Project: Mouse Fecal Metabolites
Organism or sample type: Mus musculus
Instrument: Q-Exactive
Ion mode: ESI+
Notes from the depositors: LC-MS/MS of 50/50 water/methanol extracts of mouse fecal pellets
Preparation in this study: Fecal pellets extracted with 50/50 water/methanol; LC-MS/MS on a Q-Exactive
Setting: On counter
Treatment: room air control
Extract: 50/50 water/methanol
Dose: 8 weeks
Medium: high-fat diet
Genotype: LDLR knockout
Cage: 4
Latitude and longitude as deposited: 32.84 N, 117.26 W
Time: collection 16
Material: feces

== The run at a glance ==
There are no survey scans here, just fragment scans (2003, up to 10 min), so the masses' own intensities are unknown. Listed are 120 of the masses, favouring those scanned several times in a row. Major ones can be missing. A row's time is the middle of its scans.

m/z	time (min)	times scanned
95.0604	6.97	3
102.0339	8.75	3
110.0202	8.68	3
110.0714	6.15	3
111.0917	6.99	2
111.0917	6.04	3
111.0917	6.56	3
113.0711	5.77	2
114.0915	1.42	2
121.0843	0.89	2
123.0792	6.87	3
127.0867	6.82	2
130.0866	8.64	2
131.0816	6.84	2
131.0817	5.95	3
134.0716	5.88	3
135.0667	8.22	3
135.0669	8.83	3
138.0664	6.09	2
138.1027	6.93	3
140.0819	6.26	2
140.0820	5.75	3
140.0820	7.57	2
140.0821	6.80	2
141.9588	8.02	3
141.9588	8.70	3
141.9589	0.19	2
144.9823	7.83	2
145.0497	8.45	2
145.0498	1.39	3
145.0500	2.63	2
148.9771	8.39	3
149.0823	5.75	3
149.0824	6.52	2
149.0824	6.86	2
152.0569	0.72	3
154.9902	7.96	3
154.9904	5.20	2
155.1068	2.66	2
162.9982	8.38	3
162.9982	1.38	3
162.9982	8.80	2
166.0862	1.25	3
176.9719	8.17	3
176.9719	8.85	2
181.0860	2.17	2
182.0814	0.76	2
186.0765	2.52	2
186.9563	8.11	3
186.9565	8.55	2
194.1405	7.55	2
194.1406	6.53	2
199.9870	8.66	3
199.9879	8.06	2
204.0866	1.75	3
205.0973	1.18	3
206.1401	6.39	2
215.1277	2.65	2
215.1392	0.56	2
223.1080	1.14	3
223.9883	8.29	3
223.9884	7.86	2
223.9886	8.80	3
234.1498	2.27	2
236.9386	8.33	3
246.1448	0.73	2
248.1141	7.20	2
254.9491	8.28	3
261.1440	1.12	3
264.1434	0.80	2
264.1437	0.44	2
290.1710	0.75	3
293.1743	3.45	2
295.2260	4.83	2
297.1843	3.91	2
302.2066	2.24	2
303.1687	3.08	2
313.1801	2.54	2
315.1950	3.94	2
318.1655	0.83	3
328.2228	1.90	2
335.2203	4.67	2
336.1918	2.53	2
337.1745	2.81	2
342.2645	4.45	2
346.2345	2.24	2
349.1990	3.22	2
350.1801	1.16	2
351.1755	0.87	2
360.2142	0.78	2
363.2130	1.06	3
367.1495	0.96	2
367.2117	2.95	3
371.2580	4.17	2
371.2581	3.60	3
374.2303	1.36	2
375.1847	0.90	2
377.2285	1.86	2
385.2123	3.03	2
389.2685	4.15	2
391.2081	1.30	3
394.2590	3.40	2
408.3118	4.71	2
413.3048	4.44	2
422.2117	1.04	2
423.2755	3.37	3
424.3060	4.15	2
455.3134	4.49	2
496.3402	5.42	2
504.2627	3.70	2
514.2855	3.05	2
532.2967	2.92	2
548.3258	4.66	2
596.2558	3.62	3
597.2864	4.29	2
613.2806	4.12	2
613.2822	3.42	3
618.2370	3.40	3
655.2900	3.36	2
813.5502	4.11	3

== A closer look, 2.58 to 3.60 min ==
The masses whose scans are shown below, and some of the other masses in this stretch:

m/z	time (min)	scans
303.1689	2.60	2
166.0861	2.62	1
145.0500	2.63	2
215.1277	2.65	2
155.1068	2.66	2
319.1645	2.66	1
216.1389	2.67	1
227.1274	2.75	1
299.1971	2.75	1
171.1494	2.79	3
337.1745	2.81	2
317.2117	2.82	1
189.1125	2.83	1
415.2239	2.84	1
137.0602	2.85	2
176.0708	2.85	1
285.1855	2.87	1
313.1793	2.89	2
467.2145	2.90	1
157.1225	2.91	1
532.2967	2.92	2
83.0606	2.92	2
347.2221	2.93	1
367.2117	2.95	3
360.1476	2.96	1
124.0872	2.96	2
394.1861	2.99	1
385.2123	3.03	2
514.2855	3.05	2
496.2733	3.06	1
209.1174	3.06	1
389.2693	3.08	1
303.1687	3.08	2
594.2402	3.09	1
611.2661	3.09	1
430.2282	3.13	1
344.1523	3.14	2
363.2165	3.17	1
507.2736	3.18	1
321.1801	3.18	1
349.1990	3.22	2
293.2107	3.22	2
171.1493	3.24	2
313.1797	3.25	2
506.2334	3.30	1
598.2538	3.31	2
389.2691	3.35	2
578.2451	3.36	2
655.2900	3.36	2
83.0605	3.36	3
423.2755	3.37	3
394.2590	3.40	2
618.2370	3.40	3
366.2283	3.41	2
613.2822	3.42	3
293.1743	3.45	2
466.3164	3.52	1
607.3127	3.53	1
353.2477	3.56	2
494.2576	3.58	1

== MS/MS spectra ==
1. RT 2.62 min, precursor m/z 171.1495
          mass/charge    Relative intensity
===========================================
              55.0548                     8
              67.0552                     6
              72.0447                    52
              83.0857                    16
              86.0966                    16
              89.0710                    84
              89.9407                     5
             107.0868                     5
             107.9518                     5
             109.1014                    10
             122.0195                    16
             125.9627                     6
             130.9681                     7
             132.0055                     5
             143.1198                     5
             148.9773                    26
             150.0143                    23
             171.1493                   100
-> [M+H]+ of C9H18N2O; best candidate, uncertain: 3-Cyclohexyl-1,1-dimethylurea, CN(C)C(=O)NC1CCCCC1. Confidence 0.61.
Ranked candidates for C9H18N2O [M+H]+: 3-Cyclohexyl-1,1-dimethylurea, CN(C)C(=O)NC1CCCCC1 (0.61); not listed (0.39)
Assigned peaks: 55.0548 = C4H7+; 67.0552 = C5H7+; 72.0447 = C3H6NO+; 83.0857 = C6H11+; 86.0966 = C5H12N+; 89.0710 = C3H9N2O+; 107.0868 = C8H11+; 109.1014 = C8H13+; 171.1493 = C9H19N2O+ precursor

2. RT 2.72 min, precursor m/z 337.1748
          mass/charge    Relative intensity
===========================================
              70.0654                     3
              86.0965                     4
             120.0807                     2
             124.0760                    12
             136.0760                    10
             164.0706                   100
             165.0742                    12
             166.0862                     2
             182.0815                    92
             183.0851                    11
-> Ion C17H25N2O5+, likely [M+H]+ of C17H24N2O5; structure open. This scan alone may not settle the call. Confidence 0.78.
Assigned peaks: 86.0965 = C5H12N+; 124.0760 = C7H10NO+; 136.0760 = C8H10NO+; 164.0706 = C9H10NO2+; 182.0815 = C9H12NO3+

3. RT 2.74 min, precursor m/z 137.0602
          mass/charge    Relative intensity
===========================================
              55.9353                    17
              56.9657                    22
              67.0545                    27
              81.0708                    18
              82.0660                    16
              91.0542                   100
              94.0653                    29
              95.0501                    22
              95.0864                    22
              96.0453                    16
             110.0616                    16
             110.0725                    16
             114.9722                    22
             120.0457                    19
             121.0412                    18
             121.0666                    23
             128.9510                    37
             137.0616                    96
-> Mass differences fit C2H2O to 95.0501, CH2O2 to 91.0542. By mass alone: 96.0453 C5H6NO+, 95.0501 C6H7O+, 91.0542 C7H7+, 81.0708 C6H9+, 67.0545 C5H7+. Possible markers: 91.0542 (benzyl or tropylium).

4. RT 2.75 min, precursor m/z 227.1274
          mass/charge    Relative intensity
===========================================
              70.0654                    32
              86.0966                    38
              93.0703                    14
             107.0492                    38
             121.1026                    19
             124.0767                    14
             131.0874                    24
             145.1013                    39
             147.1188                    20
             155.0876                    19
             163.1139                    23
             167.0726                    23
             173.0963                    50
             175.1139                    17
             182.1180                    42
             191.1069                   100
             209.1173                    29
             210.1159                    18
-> Mass differences fit H2O to 209.1173, 2 H2O to 191.1069, 3 H2O to 173.0963. By mass alone: 93.0703 C7H9+, 86.0966 C5H12N+, 70.0654 C4H8N+. Possible markers: 86.0966 (leucine or isoleucine immonium), 70.0654 (proline immonium).

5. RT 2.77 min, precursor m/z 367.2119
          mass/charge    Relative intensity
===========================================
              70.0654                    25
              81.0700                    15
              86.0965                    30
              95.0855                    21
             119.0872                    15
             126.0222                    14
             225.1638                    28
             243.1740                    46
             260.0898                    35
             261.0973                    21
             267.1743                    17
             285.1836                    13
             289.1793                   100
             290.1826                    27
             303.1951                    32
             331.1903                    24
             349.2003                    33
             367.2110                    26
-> Mass differences fit H2O to 349.2003, 2 H2O to 331.1903, CH2O2 + H2O to 303.1951. By mass alone: 95.0855 C7H11+, 86.0965 C5H12N+, 81.0700 C6H9+, 70.0654 C4H8N+. Possible markers: 86.0965 (leucine or isoleucine immonium), 70.0654 (proline immonium).

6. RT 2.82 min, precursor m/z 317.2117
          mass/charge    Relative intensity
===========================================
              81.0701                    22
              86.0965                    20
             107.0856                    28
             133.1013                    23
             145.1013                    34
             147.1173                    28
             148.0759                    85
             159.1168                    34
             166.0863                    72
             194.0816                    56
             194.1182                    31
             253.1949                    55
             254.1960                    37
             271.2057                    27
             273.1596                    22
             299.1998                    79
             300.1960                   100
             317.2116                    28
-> Mass differences fit CH2O2 to 271.2057, CH2O2 + H2O to 253.1949. By mass alone: 159.1168 C12H15+, 147.1173 C11H15+, 145.1013 C11H13+, 133.1013 C10H13+, 107.0856 C8H11+, 86.0965 C5H12N+, 81.0701 C6H9+. Possible markers: 86.0965 (leucine or isoleucine immonium).

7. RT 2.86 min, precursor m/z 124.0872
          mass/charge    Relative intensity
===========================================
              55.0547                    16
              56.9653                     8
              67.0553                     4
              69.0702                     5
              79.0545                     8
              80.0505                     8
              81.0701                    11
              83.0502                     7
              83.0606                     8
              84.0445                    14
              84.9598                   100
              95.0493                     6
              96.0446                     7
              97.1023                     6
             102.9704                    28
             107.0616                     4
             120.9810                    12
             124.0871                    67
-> Ion formula probably C6H10N3+.

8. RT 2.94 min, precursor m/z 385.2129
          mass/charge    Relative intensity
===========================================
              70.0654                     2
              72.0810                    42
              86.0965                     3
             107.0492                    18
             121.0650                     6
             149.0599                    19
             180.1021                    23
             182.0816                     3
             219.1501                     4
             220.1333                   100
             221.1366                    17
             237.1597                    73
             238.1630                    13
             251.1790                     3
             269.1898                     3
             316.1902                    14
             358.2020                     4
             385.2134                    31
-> Ion formula C22H29N2O4+; adduct and structure open. Confidence 0.98.
Assigned peaks: 72.0810 = C4H10N+; 107.0492 = C7H7O+; 121.0650 = C8H9O+; 149.0599 = C9H9O2+; 180.1021 = C10H14NO2+; 219.1501 = C13H19N2O+; 220.1333 = C13H18NO2+; 237.1597 = C13H21N2O2+; 316.1902 = C19H26NO3+; 358.2020 = C21H28NO4+; 385.2134 = C22H29N2O4+ precursor

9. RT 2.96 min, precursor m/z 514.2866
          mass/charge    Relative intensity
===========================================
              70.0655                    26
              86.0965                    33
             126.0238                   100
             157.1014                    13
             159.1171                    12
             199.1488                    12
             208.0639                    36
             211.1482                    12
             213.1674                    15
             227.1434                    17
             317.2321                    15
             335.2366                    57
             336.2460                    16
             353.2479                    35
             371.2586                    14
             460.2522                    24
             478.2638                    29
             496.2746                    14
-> Ion C26H44NO7S+, likely [M+H]+ of C26H43NO7S; structure open. Confidence 0.78. Class: Steroids and steroid derivatives.
Ranked candidates for C26H43NO7S [M+H]+: 7-oxo-taurodeoxycholate, CC(CCC(=O)NCCS(=O)(=O)O)C1CCC2C3C(=O)CC4CC(O)CCC4(C)C3CC(O)C12C (0.11); CC(CCC(=O)NCCS(=O)(=O)O)C1CCC2C3C(=O)C(O)C4CC(O)CCC4(C)C3CCC12C (in silico) (0.06); not listed (0.83)
Assigned peaks: 70.0655 = C4H8N+; 86.0965 = C5H12N+; 157.1014 = C12H13+; 159.1171 = C12H15+; 199.1488 = C15H19+; 208.0639 = C7H14NO4S+; 211.1482 = C16H19+; 213.1674 = C13H25S+; 227.1434 = C16H19O+; 335.2366 = C24H31O+; 353.2479 = C24H33O2+; 371.2586 = C24H35O3+; 460.2522 = C26H38NO4S+; 478.2638 = C26H40NO5S+; 496.2746 = C26H42NO6S+

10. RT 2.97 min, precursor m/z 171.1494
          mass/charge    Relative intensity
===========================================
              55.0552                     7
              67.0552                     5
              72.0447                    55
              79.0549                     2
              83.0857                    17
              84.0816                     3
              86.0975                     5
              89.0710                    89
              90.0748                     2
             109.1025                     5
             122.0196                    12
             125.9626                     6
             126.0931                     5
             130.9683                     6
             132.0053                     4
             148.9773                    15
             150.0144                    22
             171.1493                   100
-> [M+H]+ of C9H18N2O; best candidate, uncertain: 3-Cyclohexyl-1,1-dimethylurea, CN(C)C(=O)NC1CCCCC1. Confidence 0.62.
Ranked candidates for C9H18N2O [M+H]+: 3-Cyclohexyl-1,1-dimethylurea, CN(C)C(=O)NC1CCCCC1 (0.62); not listed (0.38)
Assigned peaks: 55.0552 = C4H7+; 67.0552 = C5H7+; 72.0447 = C3H6NO+; 83.0857 = C6H11+; 86.0975 = C5H12N+; 89.0710 = C3H9N2O+; 171.1493 = C9H19N2O+ precursor

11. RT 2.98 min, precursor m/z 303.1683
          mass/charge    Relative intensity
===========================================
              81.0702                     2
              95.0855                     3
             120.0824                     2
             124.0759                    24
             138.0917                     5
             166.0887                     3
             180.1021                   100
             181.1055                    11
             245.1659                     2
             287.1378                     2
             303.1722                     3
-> Ion formula probably C17H23N2O3+. Confidence 0.53.
Assigned peaks: 124.0759 = C7H10NO+; 138.0917 = C8H12NO+; 180.1021 = C10H14NO2+; 303.1722 = C17H23N2O3+ precursor

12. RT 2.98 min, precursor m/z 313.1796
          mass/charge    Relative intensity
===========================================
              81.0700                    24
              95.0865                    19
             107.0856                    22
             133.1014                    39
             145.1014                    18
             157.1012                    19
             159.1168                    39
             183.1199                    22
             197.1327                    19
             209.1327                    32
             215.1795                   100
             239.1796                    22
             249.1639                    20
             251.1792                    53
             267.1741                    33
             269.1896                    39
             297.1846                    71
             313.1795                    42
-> Ion formula C20H25O3+; adduct and structure open. Confidence 1.00.
Assigned peaks: 81.0700 = C6H9+; 95.0865 = C7H11+; 107.0856 = C8H11+; 133.1014 = C10H13+; 145.1014 = C11H13+; 157.1012 = C12H13+; 159.1168 = C12H15+; 197.1327 = C15H17+; 209.1327 = C16H17+; 215.1795 = C16H23+; 239.1796 = C18H23+; 249.1639 = C19H21+; 251.1792 = C19H23+; 267.1741 = C19H23O+; 269.1896 = C19H25O+; 313.1795 = C20H25O3+ precursor

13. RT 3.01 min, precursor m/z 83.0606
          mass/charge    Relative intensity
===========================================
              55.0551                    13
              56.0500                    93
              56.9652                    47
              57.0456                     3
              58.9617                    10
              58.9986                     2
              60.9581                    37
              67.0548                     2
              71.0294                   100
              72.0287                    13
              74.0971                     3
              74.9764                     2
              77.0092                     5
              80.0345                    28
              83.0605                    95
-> Ion formula C4H7N2+; adduct and structure open. This scan alone may not settle the call. Some main peaks are unassigned, so the spectrum may be mixed.

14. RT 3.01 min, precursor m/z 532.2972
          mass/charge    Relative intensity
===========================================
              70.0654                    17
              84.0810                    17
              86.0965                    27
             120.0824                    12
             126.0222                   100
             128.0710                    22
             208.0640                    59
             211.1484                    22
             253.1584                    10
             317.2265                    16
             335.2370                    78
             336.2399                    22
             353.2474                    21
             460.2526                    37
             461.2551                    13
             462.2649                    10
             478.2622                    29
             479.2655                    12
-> Ion C26H46NO8S+, likely [M+H]+ of C26H45NO8S; structure open. Confidence 0.92. Class: Steroids and steroid derivatives.
Ranked candidates for C26H45NO8S [M+H]+: CC(CCC(=O)NCCS(=O)(=O)O)C1CCC2(O)C3C(O)CC4CC(O)CC(O)C4(C)C3CCC12C (0.04); CC(CCC(=O)NCCS(=O)(=O)O)C1CCC2C3C(O)C(O)C4CC(O)CCC4(C)C3CC(O)C12C (in silico) (0.03); CC(CCC(=O)NCCS(=O)(=O)O)C1C(O)CC2C3C(O)C(O)C4CC(O)CCC4(C)C3CCC21C (in silico) (0.03); not listed (0.90)
Assigned peaks: 70.0654 = C4H8N+; 84.0810 = C5H10N+; 86.0965 = C5H12N+; 126.0222 = C2H8NO3S+; 128.0710 = C6H10NO2+; 208.0640 = C7H14NO4S+; 211.1484 = C16H19+; 253.1584 = C18H21O+; 317.2265 = C24H29+; 335.2370 = C24H31O+; 353.2474 = C24H33O2+; 460.2526 = C26H38NO4S+; 478.2622 = C26H40NO5S+

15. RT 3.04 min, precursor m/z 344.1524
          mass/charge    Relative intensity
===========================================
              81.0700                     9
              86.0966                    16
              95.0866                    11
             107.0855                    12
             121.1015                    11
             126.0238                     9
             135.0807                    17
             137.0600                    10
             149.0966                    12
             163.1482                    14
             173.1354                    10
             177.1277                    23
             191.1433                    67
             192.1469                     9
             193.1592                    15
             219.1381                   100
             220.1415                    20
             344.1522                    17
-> Ion C16H26NO5S+, likely [M+H]+ of C16H25NO5S; structure open. Confidence 0.86.
Assigned peaks: 81.0700 = C6H9+; 86.0966 = C5H12N+; 95.0866 = C7H11+; 107.0855 = C8H11+; 121.1015 = C9H13+; 135.0807 = C9H11O+; 137.0600 = C8H9O2+; 149.0966 = C10H13O+; 163.1482 = C12H19+; 173.1354 = C10H21S+; 177.1277 = C12H17O+; 191.1433 = C13H19O+; 193.1592 = C13H21O+; 219.1381 = C14H19O2+; 344.1522 = C16H26NO5S+ precursor

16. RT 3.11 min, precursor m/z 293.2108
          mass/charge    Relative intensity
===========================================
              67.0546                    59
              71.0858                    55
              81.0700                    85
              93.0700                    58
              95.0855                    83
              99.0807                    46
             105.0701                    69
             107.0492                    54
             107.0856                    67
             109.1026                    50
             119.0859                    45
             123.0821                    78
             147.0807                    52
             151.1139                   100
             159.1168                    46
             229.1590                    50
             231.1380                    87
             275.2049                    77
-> By mass alone: 159.1168 C12H15+, 119.0859 C9H11+, 107.0856 C8H11+, 105.0701 C8H9+, 95.0855 C7H11+, 93.0700 C7H9+, 81.0700 C6H9+, 71.0858 C5H11+, 67.0546 C5H7+.

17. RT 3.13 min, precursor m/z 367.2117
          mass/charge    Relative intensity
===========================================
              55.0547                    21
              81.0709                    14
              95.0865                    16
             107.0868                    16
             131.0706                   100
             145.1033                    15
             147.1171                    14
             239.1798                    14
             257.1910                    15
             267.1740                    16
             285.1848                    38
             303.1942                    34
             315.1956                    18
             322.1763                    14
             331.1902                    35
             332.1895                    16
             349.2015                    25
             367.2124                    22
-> Ion formula probably C20H31O6+. Confidence 0.59.
Assigned peaks: 55.0547 = C4H7+; 81.0709 = C6H9+; 95.0865 = C7H11+; 131.0706 = C6H11O3+; 147.1171 = C11H15+; 239.1798 = C18H23+; 257.1910 = C18H25O+; 267.1740 = C19H23O+; 285.1848 = C19H25O2+; 303.1942 = C19H27O3+; 322.1763 = C18H26O5+•; 331.1902 = C20H27O4+; 349.2015 = C20H29O5+; 367.2124 = C20H31O6+ precursor

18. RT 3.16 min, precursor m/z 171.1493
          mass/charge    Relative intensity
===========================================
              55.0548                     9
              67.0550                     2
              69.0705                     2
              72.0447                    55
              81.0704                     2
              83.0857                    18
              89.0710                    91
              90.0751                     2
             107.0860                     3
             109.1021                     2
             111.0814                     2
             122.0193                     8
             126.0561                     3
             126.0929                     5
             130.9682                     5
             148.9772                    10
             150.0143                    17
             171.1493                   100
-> [M+H]+ of C9H18N2O; best candidate, uncertain: 3-Cyclohexyl-1,1-dimethylurea, CN(C)C(=O)NC1CCCCC1. Confidence 0.62.
Ranked candidates for C9H18N2O [M+H]+: 3-Cyclohexyl-1,1-dimethylurea, CN(C)C(=O)NC1CCCCC1 (0.62); not listed (0.38)
Assigned peaks: 55.0548 = C4H7+; 72.0447 = C3H6NO+; 83.0857 = C6H11+; 89.0710 = C3H9N2O+; 171.1493 = C9H19N2O+ precursor

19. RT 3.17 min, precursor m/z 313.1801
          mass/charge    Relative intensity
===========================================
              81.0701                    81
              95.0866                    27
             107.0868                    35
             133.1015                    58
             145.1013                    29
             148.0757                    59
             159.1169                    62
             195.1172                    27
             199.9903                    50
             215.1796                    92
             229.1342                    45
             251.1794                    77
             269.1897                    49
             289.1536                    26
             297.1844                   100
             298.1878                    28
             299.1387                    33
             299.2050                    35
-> Ion formula probably C20H25O3+. Confidence 0.82.
Assigned peaks: 81.0701 = C6H9+; 95.0866 = C7H11+; 133.1015 = C10H13+; 145.1013 = C11H13+; 159.1169 = C12H15+; 195.1172 = C15H15+; 215.1796 = C16H23+; 251.1794 = C19H23+; 269.1897 = C19H25O+

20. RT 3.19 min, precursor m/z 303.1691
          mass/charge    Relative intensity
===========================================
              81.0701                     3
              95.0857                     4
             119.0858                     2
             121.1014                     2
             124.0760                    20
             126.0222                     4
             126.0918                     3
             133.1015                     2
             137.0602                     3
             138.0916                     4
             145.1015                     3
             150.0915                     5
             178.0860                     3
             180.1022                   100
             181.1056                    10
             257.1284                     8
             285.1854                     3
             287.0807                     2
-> Ion formula probably C17H23N2O3+. Confidence 0.53.
Assigned peaks: 124.0760 = C7H10NO+; 150.0915 = C9H12NO+; 180.1022 = C10H14NO2+; 257.1284 = C15H17N2O2+

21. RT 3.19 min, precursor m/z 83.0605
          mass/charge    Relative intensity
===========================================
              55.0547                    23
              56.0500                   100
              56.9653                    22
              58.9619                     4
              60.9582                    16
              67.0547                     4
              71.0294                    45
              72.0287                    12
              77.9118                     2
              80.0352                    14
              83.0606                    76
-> Ion formula C4H7N2+; adduct and structure open. This scan alone may not settle the call.

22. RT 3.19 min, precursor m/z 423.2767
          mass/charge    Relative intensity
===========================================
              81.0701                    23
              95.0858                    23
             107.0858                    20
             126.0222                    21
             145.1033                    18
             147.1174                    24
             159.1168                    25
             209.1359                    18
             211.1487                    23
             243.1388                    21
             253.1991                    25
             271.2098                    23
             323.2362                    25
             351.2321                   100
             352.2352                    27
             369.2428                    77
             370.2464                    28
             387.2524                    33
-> By mass alone: 159.1168 C12H15+, 147.1174 C11H15+, 107.0858 C8H11+, 95.0858 C7H11+, 81.0701 C6H9+.

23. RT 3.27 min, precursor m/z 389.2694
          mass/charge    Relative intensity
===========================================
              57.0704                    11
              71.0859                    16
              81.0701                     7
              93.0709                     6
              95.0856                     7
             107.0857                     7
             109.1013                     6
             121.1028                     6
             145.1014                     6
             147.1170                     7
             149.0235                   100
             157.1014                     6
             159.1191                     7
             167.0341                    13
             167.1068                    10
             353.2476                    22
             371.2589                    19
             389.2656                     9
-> Ion formula C24H37O4+; adduct and structure open. Confidence 1.00.
Assigned peaks: 57.0704 = C4H9+; 71.0859 = C5H11+; 81.0701 = C6H9+; 93.0709 = C7H9+; 95.0856 = C7H11+; 107.0857 = C8H11+; 109.1013 = C8H13+; 145.1014 = C11H13+; 147.1170 = C11H15+; 149.0235 = C8H5O3+; 157.1014 = C12H13+; 167.0341 = C8H7O4+; 167.1068 = C10H15O2+; 353.2476 = C24H33O2+; 371.2589 = C24H35O3+; 389.2656 = C24H37O4+ precursor

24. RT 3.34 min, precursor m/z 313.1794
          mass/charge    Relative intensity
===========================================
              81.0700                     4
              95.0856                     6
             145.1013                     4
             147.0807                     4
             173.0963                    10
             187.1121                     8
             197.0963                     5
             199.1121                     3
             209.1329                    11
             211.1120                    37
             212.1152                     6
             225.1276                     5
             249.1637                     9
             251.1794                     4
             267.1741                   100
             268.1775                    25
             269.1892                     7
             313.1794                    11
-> Ion formula C20H25O3+; adduct and structure open. Confidence 1.00.
Assigned peaks: 81.0700 = C6H9+; 95.0856 = C7H11+; 147.0807 = C10H11O+; 173.0963 = C12H13O+; 187.1121 = C13H15O+; 197.0963 = C14H13O+; 209.1329 = C16H17+; 211.1120 = C15H15O+; 225.1276 = C16H17O+; 249.1637 = C19H21+; 251.1794 = C19H23+; 267.1741 = C19H23O+; 269.1892 = C19H25O+; 313.1794 = C20H25O3+ precursor

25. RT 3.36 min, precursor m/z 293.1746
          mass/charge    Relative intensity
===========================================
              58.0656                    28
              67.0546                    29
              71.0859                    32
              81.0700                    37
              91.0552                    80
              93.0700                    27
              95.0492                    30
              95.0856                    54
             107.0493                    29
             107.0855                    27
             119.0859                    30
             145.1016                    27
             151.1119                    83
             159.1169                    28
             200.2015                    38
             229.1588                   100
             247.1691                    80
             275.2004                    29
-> Ion formula C17H25O4+; adduct and structure open. Confidence 0.99.
Assigned peaks: 67.0546 = C5H7+; 71.0859 = C5H11+; 81.0700 = C6H9+; 91.0552 = C7H7+; 93.0700 = C7H9+; 95.0492 = C6H7O+; 95.0856 = C7H11+; 107.0493 = C7H7O+; 107.0855 = C8H11+; 119.0859 = C9H11+; 145.1016 = C11H13+; 151.1119 = C10H15O+; 159.1169 = C12H15+; 229.1588 = C16H21O+; 247.1691 = C16H23O2+

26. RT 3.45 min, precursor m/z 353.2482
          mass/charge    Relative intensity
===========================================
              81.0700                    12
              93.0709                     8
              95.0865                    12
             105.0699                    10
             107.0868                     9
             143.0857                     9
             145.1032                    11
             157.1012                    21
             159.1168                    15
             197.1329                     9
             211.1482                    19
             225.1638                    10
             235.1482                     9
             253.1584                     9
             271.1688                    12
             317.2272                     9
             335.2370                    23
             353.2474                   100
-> Ion formula C24H33O2+; adduct and structure open. Confidence 0.99. Class: Steroids and steroid derivatives.
Assigned peaks: 81.0700 = C6H9+; 93.0709 = C7H9+; 95.0865 = C7H11+; 105.0699 = C8H9+; 107.0868 = C8H11+; 143.0857 = C11H11+; 157.1012 = C12H13+; 159.1168 = C12H15+; 197.1329 = C15H17+; 211.1482 = C16H19+; 225.1638 = C17H21+; 235.1482 = C18H19+; 253.1584 = C18H21O+; 271.1688 = C18H23O2+; 317.2272 = C24H29+; 335.2370 = C24H31O+; 353.2474 = C24H33O2+ precursor

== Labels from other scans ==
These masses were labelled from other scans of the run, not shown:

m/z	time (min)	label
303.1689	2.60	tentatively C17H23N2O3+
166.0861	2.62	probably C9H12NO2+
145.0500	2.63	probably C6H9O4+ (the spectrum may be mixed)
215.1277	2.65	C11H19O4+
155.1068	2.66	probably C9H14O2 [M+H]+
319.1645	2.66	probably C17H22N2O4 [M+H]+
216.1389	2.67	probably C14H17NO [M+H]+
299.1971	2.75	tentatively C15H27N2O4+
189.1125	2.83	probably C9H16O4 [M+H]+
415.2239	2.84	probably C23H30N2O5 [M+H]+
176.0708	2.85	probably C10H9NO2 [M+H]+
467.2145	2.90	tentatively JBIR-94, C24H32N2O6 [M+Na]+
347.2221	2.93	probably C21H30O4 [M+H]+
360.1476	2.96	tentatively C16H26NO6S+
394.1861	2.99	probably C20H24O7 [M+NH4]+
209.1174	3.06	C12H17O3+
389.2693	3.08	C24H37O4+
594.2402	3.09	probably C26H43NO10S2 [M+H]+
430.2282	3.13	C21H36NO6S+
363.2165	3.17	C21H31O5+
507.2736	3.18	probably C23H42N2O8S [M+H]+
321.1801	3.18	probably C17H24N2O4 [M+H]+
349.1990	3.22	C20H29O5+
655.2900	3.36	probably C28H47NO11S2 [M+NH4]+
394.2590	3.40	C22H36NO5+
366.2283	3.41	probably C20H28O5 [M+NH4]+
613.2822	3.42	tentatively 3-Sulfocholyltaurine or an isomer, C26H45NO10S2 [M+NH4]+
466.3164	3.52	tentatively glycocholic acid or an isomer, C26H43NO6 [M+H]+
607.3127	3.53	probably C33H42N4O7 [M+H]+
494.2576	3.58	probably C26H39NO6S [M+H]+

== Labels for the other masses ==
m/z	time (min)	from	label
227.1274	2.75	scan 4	no label
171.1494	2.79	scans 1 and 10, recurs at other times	tentatively 3-Cyclohexyl-1,1-dimethylurea, C9H18N2O [M+H]+ (perhaps background, or a peak's tail)
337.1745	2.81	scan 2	probably C17H24N2O5 [M+H]+
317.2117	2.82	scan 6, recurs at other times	no label (perhaps background, or a peak's tail)
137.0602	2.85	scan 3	no label
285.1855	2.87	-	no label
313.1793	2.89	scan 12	C20H25O3+
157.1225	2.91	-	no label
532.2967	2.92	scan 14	probably C26H45NO8S [M+H]+
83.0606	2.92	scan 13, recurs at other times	probably C4H7N2+ (the spectrum may be mixed) (perhaps background, or a peak's tail)
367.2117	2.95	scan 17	tentatively C20H31O6+
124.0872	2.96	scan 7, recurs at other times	tentatively C6H10N3+ (perhaps background, or a peak's tail)
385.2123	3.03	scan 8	C22H29N2O4+
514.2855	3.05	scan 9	probably C26H43NO7S [M+H]+
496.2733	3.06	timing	probably [M+H-H2O]+ of the molecule that gives 514.2855 (C26H43NO7S)
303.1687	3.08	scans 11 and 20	tentatively C17H23N2O3+
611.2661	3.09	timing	probably [M+NH4]+ of the molecule that gives 594.2402 (C26H43NO10S2)
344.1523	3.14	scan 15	probably C16H25NO5S [M+H]+
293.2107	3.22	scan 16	no label
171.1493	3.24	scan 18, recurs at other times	tentatively 3-Cyclohexyl-1,1-dimethylurea, C9H18N2O [M+H]+ (perhaps background, or a peak's tail)
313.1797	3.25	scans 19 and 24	tentatively C20H25O3+
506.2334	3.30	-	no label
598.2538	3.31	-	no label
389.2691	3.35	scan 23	C24H37O4+
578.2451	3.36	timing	probably [M+H-H2O]+ of the molecule that gives 613.2822 (tentatively 3-Sulfocholyltaurine or an isomer)
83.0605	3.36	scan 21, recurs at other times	probably C4H7N2+ (perhaps background, or a peak's tail)
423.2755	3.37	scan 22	no label
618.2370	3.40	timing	probably [M+Na]+ of the molecule that gives 613.2822 (tentatively 3-Sulfocholyltaurine or an isomer)
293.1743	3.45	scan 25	C17H25O4+
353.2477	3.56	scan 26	C24H33O2+

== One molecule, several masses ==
- At 3.05 min, 2 masses probably come from one molecule, C26H43NO7S: 514.2855 [M+H]+ and 496.2733 [M+H-H2O]+.
- At 3.09 min, 2 masses probably come from one molecule, C26H43NO10S2: 594.2402 [M+H]+ and 611.2661 [M+NH4]+.
- At 3.42 min, 3 masses probably come from one molecule, tentatively 3-Sulfocholyltaurine or an isomer (C26H45NO10S2): 613.2822 [M+NH4]+, 618.2370 [M+Na]+ and 578.2451 [M+H-H2O]+.